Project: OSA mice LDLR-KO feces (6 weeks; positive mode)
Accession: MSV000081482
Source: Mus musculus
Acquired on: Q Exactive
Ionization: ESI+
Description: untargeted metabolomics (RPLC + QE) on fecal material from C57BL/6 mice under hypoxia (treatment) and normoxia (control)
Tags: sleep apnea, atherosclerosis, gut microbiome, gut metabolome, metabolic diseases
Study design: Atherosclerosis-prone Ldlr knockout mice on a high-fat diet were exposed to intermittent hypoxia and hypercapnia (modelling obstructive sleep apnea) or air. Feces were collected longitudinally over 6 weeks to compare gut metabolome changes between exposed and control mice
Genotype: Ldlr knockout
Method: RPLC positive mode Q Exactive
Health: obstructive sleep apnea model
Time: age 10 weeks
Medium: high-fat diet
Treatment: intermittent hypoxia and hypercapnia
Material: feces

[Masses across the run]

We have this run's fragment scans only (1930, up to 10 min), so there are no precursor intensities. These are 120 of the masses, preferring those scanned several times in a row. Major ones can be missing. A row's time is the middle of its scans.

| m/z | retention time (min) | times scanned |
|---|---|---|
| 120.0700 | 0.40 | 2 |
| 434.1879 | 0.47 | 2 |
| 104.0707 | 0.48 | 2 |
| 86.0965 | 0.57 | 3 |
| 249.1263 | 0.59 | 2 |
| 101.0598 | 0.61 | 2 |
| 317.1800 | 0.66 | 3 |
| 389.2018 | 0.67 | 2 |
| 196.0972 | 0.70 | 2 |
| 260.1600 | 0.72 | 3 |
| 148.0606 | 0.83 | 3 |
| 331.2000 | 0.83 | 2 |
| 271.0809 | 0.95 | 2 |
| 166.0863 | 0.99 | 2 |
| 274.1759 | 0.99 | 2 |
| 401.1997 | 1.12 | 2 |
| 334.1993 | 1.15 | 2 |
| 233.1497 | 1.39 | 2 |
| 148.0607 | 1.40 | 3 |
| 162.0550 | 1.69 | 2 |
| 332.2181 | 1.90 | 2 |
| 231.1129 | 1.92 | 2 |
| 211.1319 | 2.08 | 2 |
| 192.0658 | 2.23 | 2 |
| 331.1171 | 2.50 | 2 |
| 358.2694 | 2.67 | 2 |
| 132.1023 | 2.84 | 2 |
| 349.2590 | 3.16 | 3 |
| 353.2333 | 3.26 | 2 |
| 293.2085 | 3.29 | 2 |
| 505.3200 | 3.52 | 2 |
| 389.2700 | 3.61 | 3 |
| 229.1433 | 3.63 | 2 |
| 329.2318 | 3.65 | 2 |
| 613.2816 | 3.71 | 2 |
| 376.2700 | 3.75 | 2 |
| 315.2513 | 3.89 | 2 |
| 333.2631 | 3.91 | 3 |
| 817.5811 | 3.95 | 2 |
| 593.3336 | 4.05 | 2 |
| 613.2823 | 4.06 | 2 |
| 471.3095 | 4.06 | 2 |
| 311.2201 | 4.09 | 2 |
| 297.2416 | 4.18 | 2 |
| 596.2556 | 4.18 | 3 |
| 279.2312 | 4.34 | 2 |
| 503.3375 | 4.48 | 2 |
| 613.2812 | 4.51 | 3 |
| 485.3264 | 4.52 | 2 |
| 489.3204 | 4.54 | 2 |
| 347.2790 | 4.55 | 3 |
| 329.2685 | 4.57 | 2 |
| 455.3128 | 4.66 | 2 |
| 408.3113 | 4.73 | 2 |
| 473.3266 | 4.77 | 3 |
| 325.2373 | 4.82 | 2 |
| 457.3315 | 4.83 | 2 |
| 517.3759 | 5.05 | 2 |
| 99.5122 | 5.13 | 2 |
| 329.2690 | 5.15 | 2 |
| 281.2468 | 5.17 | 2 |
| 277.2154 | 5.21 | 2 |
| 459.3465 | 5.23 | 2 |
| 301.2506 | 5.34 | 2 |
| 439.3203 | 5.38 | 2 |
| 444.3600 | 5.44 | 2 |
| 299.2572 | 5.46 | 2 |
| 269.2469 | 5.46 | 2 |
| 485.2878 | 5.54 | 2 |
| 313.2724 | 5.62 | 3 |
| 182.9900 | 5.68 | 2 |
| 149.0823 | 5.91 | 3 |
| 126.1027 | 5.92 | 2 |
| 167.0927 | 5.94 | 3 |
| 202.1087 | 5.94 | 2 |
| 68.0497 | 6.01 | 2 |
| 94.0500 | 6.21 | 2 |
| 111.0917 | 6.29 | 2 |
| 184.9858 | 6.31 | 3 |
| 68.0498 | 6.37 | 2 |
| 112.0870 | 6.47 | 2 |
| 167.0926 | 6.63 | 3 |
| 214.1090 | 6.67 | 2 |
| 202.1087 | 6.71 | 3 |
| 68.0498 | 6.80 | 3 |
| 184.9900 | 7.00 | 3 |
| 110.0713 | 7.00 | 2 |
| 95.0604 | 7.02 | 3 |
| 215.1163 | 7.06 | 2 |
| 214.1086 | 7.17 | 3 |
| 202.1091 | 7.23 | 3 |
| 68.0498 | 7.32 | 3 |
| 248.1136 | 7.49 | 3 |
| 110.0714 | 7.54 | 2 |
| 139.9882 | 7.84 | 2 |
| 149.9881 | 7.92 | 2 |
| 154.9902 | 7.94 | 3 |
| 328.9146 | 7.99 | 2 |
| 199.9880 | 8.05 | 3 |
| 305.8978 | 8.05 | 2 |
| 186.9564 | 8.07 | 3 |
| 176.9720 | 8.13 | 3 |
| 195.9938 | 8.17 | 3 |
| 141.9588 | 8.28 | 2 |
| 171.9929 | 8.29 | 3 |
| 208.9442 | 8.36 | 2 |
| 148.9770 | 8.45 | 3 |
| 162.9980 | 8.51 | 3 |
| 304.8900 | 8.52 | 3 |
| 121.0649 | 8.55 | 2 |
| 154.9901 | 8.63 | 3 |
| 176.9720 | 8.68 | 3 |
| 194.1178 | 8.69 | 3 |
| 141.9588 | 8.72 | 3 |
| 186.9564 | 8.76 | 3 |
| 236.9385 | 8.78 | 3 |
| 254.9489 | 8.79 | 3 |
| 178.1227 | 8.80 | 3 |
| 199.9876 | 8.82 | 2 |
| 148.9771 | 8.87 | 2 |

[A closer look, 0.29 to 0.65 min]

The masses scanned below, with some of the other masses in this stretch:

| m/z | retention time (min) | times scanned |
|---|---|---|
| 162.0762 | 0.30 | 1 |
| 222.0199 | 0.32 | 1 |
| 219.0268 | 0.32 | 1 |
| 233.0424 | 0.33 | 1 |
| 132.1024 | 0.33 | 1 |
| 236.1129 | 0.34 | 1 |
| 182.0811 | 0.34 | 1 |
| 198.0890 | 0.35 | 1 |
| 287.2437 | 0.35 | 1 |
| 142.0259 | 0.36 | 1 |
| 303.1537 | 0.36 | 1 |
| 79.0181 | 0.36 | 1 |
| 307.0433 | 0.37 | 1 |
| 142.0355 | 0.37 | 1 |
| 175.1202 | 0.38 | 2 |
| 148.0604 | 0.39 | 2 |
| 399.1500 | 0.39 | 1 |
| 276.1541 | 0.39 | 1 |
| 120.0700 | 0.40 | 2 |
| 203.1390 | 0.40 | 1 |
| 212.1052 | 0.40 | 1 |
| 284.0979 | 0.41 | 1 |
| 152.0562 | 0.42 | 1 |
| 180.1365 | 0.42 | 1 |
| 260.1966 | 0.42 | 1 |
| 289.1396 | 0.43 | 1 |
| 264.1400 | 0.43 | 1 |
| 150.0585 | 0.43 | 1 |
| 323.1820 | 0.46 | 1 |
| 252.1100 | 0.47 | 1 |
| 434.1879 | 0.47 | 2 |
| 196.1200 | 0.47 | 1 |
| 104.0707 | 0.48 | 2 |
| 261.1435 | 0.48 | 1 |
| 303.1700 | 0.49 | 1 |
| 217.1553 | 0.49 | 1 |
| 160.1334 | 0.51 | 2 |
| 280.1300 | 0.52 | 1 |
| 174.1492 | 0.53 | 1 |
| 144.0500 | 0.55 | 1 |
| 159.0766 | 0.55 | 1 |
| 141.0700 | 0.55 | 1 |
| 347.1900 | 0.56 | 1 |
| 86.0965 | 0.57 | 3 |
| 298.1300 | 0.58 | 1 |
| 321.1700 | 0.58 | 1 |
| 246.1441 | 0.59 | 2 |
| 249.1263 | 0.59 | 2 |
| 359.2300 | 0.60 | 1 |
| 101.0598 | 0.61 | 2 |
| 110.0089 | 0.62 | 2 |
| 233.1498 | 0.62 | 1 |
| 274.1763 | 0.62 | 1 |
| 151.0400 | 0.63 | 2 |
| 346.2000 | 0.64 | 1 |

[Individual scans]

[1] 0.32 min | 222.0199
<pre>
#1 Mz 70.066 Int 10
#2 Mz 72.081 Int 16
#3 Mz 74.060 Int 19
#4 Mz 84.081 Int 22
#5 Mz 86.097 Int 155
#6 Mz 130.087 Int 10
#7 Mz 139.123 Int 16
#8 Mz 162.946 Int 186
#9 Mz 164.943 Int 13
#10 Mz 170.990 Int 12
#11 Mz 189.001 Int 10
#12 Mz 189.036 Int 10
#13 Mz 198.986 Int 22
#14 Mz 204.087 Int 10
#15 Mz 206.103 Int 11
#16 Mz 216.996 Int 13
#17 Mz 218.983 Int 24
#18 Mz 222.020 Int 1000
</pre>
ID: Best ion formula, uncertain: C5H13KNO4S+.
Structure candidates for C5H13NO4S [M+K]+, most likely first:
  0.47 choline sulfate, C[N+](C)(C)CCOS(=O)(=O)[O-]
  0.53 none of these
Peak formulas, by exact mass:
  70.066 = C4H8N+
  72.081 = C4H10N+
  74.060 = C3H8NO+
  84.081 = C5H10N+
  86.097 = C5H12N+
  162.946 = C2H4KO4S+ (loss of C3H9N)
  222.020 = C5H13KNO4S+ (precursor)

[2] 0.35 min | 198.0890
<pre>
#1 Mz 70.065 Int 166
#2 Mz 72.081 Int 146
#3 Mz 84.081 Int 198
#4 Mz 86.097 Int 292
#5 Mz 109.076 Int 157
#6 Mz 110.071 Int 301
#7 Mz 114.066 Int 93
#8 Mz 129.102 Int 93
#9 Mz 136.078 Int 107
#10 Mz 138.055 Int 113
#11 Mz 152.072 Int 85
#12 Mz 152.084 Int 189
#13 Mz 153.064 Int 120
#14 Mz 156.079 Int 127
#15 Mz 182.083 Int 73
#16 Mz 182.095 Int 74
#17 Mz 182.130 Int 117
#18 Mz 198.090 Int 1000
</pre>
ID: Losses from the precursor: C2H2O to 156.079, CH2O2 to 152.084. Fragments with one fitting formula: 152.072 C8H10NO2+, 109.076 C6H9N2+, 86.097 C5H12N+, 84.081 C5H10N+, 72.081 C4H10N+, 70.065 C4H8N+. Often a marker: 86.097 (leucine or isoleucine immonium), 84.081 (lysine or pipecolate immonium), 70.065 (proline immonium); isomers are possible. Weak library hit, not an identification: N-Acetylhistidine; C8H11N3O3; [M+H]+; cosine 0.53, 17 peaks.

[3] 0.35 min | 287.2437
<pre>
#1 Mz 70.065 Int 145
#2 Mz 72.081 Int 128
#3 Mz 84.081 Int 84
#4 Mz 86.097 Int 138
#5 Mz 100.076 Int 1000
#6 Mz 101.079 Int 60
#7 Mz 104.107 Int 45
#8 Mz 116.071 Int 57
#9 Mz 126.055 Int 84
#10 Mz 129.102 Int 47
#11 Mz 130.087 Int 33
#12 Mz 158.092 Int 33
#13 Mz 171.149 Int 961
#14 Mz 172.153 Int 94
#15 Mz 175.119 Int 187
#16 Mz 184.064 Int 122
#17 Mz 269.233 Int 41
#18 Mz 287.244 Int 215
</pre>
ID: [M+H]+ of C14H30N4O2, probably N1,N12-Diacetylspermine, CC(=O)NCCCNCCCCNCCCNC(C)=O. Class: Carboximidic acids and derivatives.
Structure candidates for C14H30N4O2 [M+H]+, most likely first:
  0.71 N1,N12-Diacetylspermine, CC(=O)NCCCNCCCCNCCCNC(C)=O
  0.29 none of these
Peak formulas, by exact mass:
  70.065 = C4H8N+
  72.081 = C4H10N+
  84.081 = C5H10N+
  86.097 = C5H12N+
  100.076 = C5H10NO+ (*CCCNC(C)=O)
  104.107 = C5H14NO+
  116.071 = C5H10NO2+
  126.055 = C6H8NO2+
  129.102 = C6H13N2O+ (*CNCCCNC(C)=O)
  171.149 = C9H19N2O+ (*CCCCNCCCNC(C)=O)
  175.119 = C6H15N4O2+
  269.233 = C14H29N4O+ (loss of H2O)
  287.244 = C14H31N4O2+ (precursor)

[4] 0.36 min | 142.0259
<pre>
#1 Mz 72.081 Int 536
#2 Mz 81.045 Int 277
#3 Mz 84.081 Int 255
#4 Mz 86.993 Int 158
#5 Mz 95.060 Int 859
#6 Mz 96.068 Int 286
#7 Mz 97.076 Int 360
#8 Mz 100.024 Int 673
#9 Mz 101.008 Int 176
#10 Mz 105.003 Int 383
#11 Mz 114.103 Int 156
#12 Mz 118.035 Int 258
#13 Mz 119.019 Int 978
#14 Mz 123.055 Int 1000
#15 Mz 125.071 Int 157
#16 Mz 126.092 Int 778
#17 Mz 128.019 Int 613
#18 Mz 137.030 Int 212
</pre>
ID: Unknown.

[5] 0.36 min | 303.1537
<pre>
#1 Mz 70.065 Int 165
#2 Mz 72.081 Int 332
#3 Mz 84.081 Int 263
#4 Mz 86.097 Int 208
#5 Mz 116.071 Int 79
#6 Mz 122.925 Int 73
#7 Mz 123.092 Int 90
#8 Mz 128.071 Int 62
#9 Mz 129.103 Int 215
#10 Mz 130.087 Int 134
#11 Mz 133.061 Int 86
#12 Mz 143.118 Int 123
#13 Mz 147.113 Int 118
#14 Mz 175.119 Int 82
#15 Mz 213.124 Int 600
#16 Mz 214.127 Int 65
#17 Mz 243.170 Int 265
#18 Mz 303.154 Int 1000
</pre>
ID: Losses from the precursor: C6H12O6 to 123.092. Candidate ion formulas, none certain: C13H23N2O6+ 0.61. If right, neutral C13H22N2O6, [M+H]+. Assuming C13H23N2O6+: fragment formulas: 213.124 C10H17N2O3+, 147.113 C6H15N2O2+, 143.118 C7H15N2O+, 133.061 C4H9N2O3+, 130.087 C6H12NO2+, 129.103 C6H13N2O+, 128.071 C6H10NO2+, 123.092 C7H11N2+, 116.071 C5H10NO2+, 86.097 C5H12N+, 84.081 C5H10N+, 72.081 C4H10N+, 70.065 C4H8N+.

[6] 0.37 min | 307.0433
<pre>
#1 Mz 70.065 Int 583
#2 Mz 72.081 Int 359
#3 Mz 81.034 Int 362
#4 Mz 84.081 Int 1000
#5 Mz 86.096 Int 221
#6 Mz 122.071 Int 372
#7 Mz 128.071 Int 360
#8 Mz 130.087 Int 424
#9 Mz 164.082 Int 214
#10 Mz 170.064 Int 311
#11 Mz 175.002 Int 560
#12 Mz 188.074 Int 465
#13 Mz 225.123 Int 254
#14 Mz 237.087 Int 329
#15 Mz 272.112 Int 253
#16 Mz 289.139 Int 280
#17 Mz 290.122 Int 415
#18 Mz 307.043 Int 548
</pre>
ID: Losses from the precursor: C5H8O4 to 175.002. Fragments with one fitting formula: 86.096 C5H12N+, 84.081 C5H10N+, 72.081 C4H10N+, 70.065 C4H8N+. Often a marker: 86.096 (leucine or isoleucine immonium), 84.081 (lysine or pipecolate immonium), 70.065 (proline immonium); isomers are possible.

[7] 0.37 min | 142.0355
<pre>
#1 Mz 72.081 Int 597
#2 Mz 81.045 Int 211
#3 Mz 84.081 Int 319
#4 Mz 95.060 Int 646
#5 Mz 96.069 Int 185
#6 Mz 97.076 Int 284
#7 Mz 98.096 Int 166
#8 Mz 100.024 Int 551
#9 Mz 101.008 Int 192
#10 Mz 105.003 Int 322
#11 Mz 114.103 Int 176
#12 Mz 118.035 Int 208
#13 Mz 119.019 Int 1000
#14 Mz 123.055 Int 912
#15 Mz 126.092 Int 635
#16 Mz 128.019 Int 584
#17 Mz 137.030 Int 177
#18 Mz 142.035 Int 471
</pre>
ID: Losses from the precursor: C2H2O to 100.024. Fragments with one fitting formula: 81.045 C4H5N2+.

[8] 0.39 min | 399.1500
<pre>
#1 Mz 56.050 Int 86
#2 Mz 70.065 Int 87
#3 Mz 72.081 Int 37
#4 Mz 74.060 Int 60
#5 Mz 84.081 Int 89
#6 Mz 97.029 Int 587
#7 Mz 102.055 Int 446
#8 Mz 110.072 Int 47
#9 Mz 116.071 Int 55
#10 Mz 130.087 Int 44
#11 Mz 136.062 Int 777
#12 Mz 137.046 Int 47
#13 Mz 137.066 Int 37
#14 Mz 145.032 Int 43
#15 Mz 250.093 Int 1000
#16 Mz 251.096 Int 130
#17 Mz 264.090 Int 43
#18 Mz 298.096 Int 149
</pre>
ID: Fragments with one fitting formula: 116.071 C5H10NO2+, 102.055 C4H8NO2+, 84.081 C5H10N+, 74.060 C3H8NO+, 70.065 C4H8N+, 56.050 C3H6N+.

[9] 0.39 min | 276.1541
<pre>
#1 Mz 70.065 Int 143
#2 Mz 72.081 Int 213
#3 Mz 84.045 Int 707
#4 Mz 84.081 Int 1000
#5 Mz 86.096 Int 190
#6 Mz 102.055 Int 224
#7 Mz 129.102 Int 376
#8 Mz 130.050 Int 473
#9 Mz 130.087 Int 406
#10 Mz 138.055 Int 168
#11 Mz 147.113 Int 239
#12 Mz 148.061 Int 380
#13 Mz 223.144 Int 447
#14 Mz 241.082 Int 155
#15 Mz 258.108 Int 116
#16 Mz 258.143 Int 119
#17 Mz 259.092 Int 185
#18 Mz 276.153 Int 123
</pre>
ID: C11H22N3O5+; most likely C11H21N3O5 as [M+H]+. No structure assigned. A better scan would help confirm this.
Peak formulas, by exact mass:
  70.065 = C4H8N+
  72.081 = C4H10N+
  84.045 = C4H6NO+
  84.081 = C5H10N+
  86.096 = C5H12N+
  102.055 = C4H8NO2+
  129.102 = C6H13N2O+
  130.050 = C5H8NO3+
  130.087 = C6H12NO2+
  138.055 = C7H8NO2+
  147.113 = C6H15N2O2+
  148.061 = C5H10NO4+
  258.143 = C11H20N3O4+ (loss of H2O)
  276.153 = C11H22N3O5+ (precursor)

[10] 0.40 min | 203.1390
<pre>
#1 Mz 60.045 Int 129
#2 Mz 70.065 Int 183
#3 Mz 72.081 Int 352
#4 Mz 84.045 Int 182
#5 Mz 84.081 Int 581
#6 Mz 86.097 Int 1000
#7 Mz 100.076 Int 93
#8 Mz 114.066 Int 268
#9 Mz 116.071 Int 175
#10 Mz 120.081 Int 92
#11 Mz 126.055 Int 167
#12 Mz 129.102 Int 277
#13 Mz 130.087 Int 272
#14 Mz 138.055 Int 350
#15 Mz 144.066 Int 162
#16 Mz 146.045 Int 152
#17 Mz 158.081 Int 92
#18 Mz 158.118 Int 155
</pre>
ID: C9H19N2O3+; most likely C9H18N2O3 as [M+H]+. No structure assigned.
Peak formulas, by exact mass:
  60.045 = C2H6NO+
  70.065 = C4H8N+
  72.081 = C4H10N+
  84.045 = C4H6NO+
  84.081 = C5H10N+
  86.097 = C5H12N+
  100.076 = C5H10NO+
  116.071 = C5H10NO2+ (loss of C4H9NO)
  120.081 = C8H10N+
  126.055 = C6H8NO2+
  129.102 = C6H13N2O+ (loss of C3H6O2)
  130.087 = C6H12NO2+ (loss of C3H7NO)
  144.066 = C6H10NO3+ (loss of C3H9N)
  158.081 = C7H12NO3+ (loss of C2H7N)
  158.118 = C8H16NO2+ (loss of CH3NO)

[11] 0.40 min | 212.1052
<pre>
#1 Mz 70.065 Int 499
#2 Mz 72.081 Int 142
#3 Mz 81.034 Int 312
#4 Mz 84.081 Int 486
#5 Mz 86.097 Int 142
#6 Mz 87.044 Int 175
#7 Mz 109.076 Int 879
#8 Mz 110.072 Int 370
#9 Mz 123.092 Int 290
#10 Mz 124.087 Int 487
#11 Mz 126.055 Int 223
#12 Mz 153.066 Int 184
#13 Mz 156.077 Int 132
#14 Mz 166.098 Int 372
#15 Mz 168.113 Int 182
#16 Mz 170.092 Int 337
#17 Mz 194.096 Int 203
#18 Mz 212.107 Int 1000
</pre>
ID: Losses from the precursor: H2O to 194.096. Fragments with one fitting formula: 86.097 C5H12N+, 84.081 C5H10N+, 72.081 C4H10N+, 70.065 C4H8N+. Often a marker: 86.097 (leucine or isoleucine immonium), 84.081 (lysine or pipecolate immonium), 70.065 (proline immonium); isomers are possible.

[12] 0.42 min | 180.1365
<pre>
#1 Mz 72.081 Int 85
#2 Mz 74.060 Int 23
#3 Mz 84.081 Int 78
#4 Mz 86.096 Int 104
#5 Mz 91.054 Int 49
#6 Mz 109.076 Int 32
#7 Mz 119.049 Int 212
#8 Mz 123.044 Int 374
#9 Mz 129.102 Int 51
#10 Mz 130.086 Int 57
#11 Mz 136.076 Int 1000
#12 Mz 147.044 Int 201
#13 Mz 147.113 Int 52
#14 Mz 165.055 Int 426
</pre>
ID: Fragments with one fitting formula: 86.096 C5H12N+, 84.081 C5H10N+, 72.081 C4H10N+.

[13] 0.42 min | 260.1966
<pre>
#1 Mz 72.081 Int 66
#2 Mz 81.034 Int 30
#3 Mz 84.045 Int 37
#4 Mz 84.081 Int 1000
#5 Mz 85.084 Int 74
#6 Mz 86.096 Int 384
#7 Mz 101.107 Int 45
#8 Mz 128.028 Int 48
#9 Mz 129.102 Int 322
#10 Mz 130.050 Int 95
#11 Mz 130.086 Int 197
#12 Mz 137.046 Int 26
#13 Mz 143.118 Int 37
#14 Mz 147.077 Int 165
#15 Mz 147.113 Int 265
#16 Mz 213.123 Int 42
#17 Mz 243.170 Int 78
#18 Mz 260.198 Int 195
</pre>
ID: C12H26N3O3+; most likely C12H25N3O3 as [M+H]+. No structure assigned. Class: Carboxylic acids and derivatives.
Structure candidates for C12H25N3O3 [M+H]+, most likely first:
  0.09 Lysyl-Isoleucine, CCC(C)C(NC(=O)C(N)CCCCN)C(=O)O
  0.05 isoleucyl-lysine, CCC(C)C(N)C(=O)NC(CCCCN)C(=O)O
  0.05 H-Lys-Leu-OH, CC(C)CC(NC(=O)C(N)CCCCN)C(=O)O
  0.03 6-amino-2-(2-aminohexanoylamino)hexanoic acid, CCCCC(N)C(=O)NC(CCCCN)C(=O)O
  0.78 none of these
Peak formulas, by exact mass:
  72.081 = C4H10N+
  84.081 = C5H10N+
  86.096 = C5H12N+
  101.107 = C5H13N2+
  129.102 = C6H13N2O+
  130.050 = C5H8NO3+
  130.086 = C6H12NO2+
  147.077 = C5H11N2O3+
  147.113 = C6H15N2O2+
  243.170 = C12H23N2O3+ (loss of NH3)
  260.198 = C12H26N3O3+ (precursor)

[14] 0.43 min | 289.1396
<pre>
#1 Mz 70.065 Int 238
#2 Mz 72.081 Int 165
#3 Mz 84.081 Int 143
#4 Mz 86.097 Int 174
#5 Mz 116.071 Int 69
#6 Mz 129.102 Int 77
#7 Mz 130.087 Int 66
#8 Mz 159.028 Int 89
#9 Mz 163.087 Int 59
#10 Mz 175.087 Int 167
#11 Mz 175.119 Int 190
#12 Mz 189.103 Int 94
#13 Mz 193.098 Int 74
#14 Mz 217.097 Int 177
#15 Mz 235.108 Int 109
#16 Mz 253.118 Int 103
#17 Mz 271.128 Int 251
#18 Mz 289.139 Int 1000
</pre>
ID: Best ion formula, uncertain: C12H21N2O6+. Class: Diazines. A better scan would help confirm this.
Peak formulas, by exact mass:
  70.065 = C4H8N+
  72.081 = C4H10N+
  84.081 = C5H10N+
  86.097 = C5H12N+
  116.071 = C5H10NO2+
  129.102 = C6H13N2O+
  130.087 = C6H12NO2+
  159.028 = C6H7O5+
  163.087 = C9H11N2O+
  175.087 = C10H11N2O+
  189.103 = C11H13N2O+
  193.098 = C10H13N2O2+
  217.097 = C12H13N2O2+
  235.108 = C12H15N2O3+ (loss of 3 H2O)
  253.118 = C12H17N2O4+ (loss of 2 H2O)
  271.128 = C12H19N2O5+ (loss of H2O)
  289.139 = C12H21N2O6+ (precursor)

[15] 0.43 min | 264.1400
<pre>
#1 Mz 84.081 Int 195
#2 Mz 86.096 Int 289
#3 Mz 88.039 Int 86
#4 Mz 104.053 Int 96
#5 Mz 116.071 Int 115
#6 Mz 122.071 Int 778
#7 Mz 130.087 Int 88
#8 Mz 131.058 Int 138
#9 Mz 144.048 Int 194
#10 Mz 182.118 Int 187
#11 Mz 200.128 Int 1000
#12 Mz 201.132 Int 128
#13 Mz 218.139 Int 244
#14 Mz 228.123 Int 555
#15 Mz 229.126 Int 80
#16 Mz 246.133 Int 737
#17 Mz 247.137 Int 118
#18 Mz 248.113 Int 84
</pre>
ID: Fragments with one fitting formula: 86.096 C5H12N+, 84.081 C5H10N+. Often a marker: 86.096 (leucine or isoleucine immonium), 84.081 (lysine or pipecolate immonium); isomers are possible.

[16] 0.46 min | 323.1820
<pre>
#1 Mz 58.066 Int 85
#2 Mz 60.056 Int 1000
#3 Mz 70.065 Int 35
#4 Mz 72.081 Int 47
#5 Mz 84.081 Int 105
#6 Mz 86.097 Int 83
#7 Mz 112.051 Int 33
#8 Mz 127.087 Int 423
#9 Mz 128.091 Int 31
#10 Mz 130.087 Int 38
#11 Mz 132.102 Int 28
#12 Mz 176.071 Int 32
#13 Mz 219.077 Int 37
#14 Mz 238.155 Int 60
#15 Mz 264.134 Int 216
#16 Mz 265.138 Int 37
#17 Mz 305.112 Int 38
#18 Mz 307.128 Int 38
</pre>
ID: Best ion formula, uncertain: C14H23N6O3+.
Peak formulas, by exact mass:
  58.066 = C3H8N+
  72.081 = C4H10N+
  84.081 = C5H10N+
  86.097 = C5H12N+
  127.087 = C6H11N2O+
  238.155 = C12H20N3O2+ (loss of C2H3N3O)
  264.134 = C13H18N3O3+ (loss of CH5N3)

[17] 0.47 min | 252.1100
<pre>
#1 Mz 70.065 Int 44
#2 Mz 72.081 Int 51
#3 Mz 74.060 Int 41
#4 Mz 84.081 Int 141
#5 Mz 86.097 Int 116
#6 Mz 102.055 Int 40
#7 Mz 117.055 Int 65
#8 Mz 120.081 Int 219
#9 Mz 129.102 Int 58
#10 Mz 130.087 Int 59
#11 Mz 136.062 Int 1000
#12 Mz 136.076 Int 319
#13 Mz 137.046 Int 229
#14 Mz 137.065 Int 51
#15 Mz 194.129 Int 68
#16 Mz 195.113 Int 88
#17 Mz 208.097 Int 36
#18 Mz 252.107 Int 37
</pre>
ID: Tentatively Deoxyadenosine, Nc1ncnc2c1ncn2C1CC(O)C(CO)O1 or a related isomer (C10H13N5O3, [M+H]+). Class: Purine nucleosides.
Structure candidates for C10H13N5O3 [M+H]+, most likely first:
  0.36 Deoxyadenosine, Nc1ncnc2c1ncn2C1CC(O)C(CO)O1
  0.64 none of these
Peak formulas, by exact mass:
  70.065 = C4H8N+
  72.081 = C4H10N+
  74.060 = C3H8NO+
  84.081 = C5H10N+
  117.055 = C5H9O3+
  120.081 = C8H10N+
  130.087 = C6H12NO2+
  136.062 = C5H6N5+
  136.076 = C8H10NO+
  137.046 = C5H5N4O+
  252.107 = C10H14N5O3+ (precursor)

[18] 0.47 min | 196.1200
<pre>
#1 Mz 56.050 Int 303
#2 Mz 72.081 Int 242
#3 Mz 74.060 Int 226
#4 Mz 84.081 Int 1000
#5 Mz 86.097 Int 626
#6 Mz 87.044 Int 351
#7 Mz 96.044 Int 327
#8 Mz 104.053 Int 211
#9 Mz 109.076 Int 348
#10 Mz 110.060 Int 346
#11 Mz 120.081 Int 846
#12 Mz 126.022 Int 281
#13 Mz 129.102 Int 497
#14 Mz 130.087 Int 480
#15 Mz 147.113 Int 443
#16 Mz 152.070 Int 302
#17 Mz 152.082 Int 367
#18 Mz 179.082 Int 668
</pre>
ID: Fragments with one fitting formula: 120.081 C8H10N+, 109.076 C6H9N2+, 86.097 C5H12N+, 74.060 C3H8NO+, 72.081 C4H10N+. Often a marker: 120.081 (phenylalanine immonium), 86.097 (leucine or isoleucine immonium); isomers are possible.

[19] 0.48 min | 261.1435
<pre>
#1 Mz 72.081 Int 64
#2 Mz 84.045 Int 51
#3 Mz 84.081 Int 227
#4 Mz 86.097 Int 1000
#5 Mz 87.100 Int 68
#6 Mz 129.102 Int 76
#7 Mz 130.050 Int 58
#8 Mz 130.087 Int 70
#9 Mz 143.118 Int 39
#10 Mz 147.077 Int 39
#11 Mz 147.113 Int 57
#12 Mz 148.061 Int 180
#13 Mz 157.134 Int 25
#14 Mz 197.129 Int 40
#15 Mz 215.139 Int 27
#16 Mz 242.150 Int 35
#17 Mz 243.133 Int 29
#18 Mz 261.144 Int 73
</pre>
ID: [M+H]+ of C11H20N2O5. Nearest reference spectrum Leu-Glu, CC(C)CC(N)C(=O)NC(CCC(=O)O)C(=O)O; the fit is partial, so an isomer is as likely.
Peak formulas, by exact mass:
  72.081 = C4H10N+
  84.045 = C4H6NO+
  84.081 = C5H10N+
  86.097 = C5H12N+
  129.102 = C6H13N2O+
  130.050 = C5H8NO3+
  130.087 = C6H12NO2+
  143.118 = C7H15N2O+
  147.077 = C5H11N2O3+
  147.113 = C6H15N2O2+
  148.061 = C5H10NO4+
  215.139 = C10H19N2O3+ (loss of CH2O2)
  243.133 = C11H19N2O4+ (loss of H2O)
  261.144 = C11H21N2O5+ (precursor)

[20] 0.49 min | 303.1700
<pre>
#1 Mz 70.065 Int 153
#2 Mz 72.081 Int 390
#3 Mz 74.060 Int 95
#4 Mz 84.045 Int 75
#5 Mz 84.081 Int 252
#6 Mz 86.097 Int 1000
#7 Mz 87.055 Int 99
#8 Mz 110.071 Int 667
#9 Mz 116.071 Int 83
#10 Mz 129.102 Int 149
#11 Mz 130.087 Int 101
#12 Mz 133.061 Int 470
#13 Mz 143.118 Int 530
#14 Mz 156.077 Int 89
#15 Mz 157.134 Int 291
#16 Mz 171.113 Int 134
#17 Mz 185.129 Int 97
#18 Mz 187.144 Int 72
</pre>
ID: Candidate ion formulas, none certain: C17H23N2O3+ 0.57. If right, neutral C17H22N2O3, [M+H]+. Assuming C17H23N2O3+: assigned ions: 187.144 C9H19N2O2+, 185.129 C9H17N2O2+, 171.113 C8H15N2O2+, 157.134 C8H17N2O+, 143.118 C7H15N2O+, 133.061 C4H9N2O3+, 130.087 C6H12NO2+, 129.102 C6H13N2O+, 116.071 C5H10NO2+, 87.055 C3H7N2O+, 86.097 C5H12N+, 84.081 C5H10N+, 84.045 C4H6NO+, 74.060 C3H8NO+, 72.081 C4H10N+, 70.065 C4H8N+.

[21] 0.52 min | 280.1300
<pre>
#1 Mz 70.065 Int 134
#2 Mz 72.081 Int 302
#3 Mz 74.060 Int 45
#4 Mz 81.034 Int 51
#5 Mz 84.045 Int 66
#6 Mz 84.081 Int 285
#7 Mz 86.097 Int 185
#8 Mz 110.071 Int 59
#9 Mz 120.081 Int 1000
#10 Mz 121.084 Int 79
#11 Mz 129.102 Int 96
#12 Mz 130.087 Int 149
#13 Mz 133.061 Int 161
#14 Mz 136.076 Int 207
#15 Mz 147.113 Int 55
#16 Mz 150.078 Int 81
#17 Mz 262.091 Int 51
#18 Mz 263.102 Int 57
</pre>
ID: Tentatively Phe-Asn, NC(=O)CC(NC(=O)C(N)Cc1ccccc1)C(=O)O or a related isomer (C13H17N3O4, [M+H]+). Class: Carboxylic acids and derivatives.
Peak formulas, by exact mass:
  70.065 = C4H8N+
  72.081 = C4H10N+
  74.060 = C3H8NO+
  81.034 = C5H5O+
  84.045 = C4H6NO+
  84.081 = C5H10N+
  86.097 = C5H12N+
  110.071 = C5H8N3+
  120.081 = C8H10N+
  129.102 = C6H13N2O+
  130.087 = C6H12NO2+
  133.061 = C4H9N2O3+
  136.076 = C8H10NO+
  263.102 = C13H15N2O4+ (loss of NH3)

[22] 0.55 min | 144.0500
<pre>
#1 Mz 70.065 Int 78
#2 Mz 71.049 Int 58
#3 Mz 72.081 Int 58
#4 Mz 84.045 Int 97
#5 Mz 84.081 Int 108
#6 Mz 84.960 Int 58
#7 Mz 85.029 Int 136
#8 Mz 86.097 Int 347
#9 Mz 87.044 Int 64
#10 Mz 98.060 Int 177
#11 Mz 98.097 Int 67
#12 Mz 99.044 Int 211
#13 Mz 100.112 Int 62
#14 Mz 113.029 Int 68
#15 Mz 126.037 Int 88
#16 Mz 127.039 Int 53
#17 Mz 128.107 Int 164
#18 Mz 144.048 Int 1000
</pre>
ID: Best ion formula, uncertain: C6H10NOS+.

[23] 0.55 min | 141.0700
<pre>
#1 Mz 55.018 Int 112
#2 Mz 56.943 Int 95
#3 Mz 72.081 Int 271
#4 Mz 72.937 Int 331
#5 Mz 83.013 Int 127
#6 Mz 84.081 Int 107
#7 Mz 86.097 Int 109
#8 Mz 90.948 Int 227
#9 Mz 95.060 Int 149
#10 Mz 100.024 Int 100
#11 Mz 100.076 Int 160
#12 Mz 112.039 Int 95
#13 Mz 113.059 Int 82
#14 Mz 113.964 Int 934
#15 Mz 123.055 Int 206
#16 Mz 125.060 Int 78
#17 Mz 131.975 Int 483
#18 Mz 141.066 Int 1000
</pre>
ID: Not annotated.

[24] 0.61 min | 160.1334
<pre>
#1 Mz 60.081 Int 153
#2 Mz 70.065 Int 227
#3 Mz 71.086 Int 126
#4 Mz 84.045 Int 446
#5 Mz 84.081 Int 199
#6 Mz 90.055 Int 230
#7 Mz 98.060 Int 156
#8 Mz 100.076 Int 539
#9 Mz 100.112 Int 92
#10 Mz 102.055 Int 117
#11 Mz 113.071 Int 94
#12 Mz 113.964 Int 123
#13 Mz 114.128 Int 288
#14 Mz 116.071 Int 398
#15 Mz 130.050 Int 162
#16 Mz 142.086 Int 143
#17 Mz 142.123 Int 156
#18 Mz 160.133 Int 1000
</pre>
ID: The ion is C8H18NO2+.
Peak formulas, by exact mass:
  60.081 = C3H10N+
  70.065 = C4H8N+ (loss of C4H10O2)
  71.086 = C5H11+ (loss of C3H7NO2)
  84.045 = C4H6NO+
  84.081 = C5H10N+ (loss of C3H8O2)
  90.055 = C3H8NO2+ (loss of C5H10)
  98.060 = C5H8NO+
  100.076 = C5H10NO+ (loss of C3H8O)
  100.112 = C6H14N+ (loss of C2H4O2)
  102.055 = C4H8NO2+ (loss of C4H10)
  114.128 = C7H16N+ (loss of CH2O2)
  116.071 = C5H10NO2+ (loss of C3H8)
  142.123 = C8H16NO+ (loss of H2O)
  160.133 = C8H18NO2+ (precursor)

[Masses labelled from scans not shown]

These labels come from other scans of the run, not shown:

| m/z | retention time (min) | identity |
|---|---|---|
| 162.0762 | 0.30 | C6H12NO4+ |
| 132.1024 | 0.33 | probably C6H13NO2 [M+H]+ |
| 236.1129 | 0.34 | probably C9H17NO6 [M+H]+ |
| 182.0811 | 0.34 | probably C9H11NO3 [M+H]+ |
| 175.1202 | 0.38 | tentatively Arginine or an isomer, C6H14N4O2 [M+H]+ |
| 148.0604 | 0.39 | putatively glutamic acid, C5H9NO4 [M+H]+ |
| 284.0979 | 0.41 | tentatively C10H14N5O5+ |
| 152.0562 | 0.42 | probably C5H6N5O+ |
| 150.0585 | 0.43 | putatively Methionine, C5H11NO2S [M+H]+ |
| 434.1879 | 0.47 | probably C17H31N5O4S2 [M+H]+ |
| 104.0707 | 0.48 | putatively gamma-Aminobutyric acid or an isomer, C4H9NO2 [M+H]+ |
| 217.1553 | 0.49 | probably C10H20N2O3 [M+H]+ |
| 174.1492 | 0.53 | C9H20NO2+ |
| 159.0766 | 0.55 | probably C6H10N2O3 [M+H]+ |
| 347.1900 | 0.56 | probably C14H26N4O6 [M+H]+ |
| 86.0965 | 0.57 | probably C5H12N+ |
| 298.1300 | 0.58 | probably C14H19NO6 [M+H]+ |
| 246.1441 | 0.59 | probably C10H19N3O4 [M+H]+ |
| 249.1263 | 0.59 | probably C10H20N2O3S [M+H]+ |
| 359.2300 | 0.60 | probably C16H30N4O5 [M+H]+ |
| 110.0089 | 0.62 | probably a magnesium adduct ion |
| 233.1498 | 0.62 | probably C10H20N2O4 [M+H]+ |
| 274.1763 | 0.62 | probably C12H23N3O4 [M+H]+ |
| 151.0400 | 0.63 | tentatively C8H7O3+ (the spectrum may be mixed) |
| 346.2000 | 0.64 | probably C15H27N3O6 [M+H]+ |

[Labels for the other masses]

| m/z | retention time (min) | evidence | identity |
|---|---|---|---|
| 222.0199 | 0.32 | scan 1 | tentatively C5H13KNO4S+ |
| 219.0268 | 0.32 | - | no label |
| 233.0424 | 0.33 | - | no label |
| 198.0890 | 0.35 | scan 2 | no label |
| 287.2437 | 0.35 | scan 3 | likely N1,N12-Diacetylspermine, C14H30N4O2 [M+H]+ |
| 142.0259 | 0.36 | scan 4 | no label |
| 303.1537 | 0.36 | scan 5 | no label |
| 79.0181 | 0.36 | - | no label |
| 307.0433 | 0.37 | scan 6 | no label |
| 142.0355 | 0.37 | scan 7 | no label |
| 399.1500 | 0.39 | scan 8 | no label |
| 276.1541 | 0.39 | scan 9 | probably C11H21N3O5 [M+H]+ |
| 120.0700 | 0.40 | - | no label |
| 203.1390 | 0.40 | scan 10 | probably C9H18N2O3 [M+H]+ |
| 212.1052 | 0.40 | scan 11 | no label |
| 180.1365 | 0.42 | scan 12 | no label |
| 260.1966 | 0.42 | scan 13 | probably C12H25N3O3 [M+H]+ |
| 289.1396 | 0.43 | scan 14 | tentatively C12H21N2O6+ |
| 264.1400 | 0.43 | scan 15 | no label |
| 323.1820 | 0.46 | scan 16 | tentatively C14H23N6O3+ |
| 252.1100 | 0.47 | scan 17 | tentatively Deoxyadenosine or an isomer, C10H13N5O3 [M+H]+ |
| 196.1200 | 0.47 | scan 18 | no label |
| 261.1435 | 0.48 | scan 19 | tentatively Leu-Glu or an isomer, C11H20N2O5 [M+H]+ |
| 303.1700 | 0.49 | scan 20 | no label |
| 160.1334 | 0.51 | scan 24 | C8H18NO2+ |
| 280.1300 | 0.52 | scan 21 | tentatively Phe-Asn or an isomer, C13H17N3O4 [M+H]+ |
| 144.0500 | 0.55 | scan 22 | tentatively C6H10NOS+ |
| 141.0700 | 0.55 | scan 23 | no label |
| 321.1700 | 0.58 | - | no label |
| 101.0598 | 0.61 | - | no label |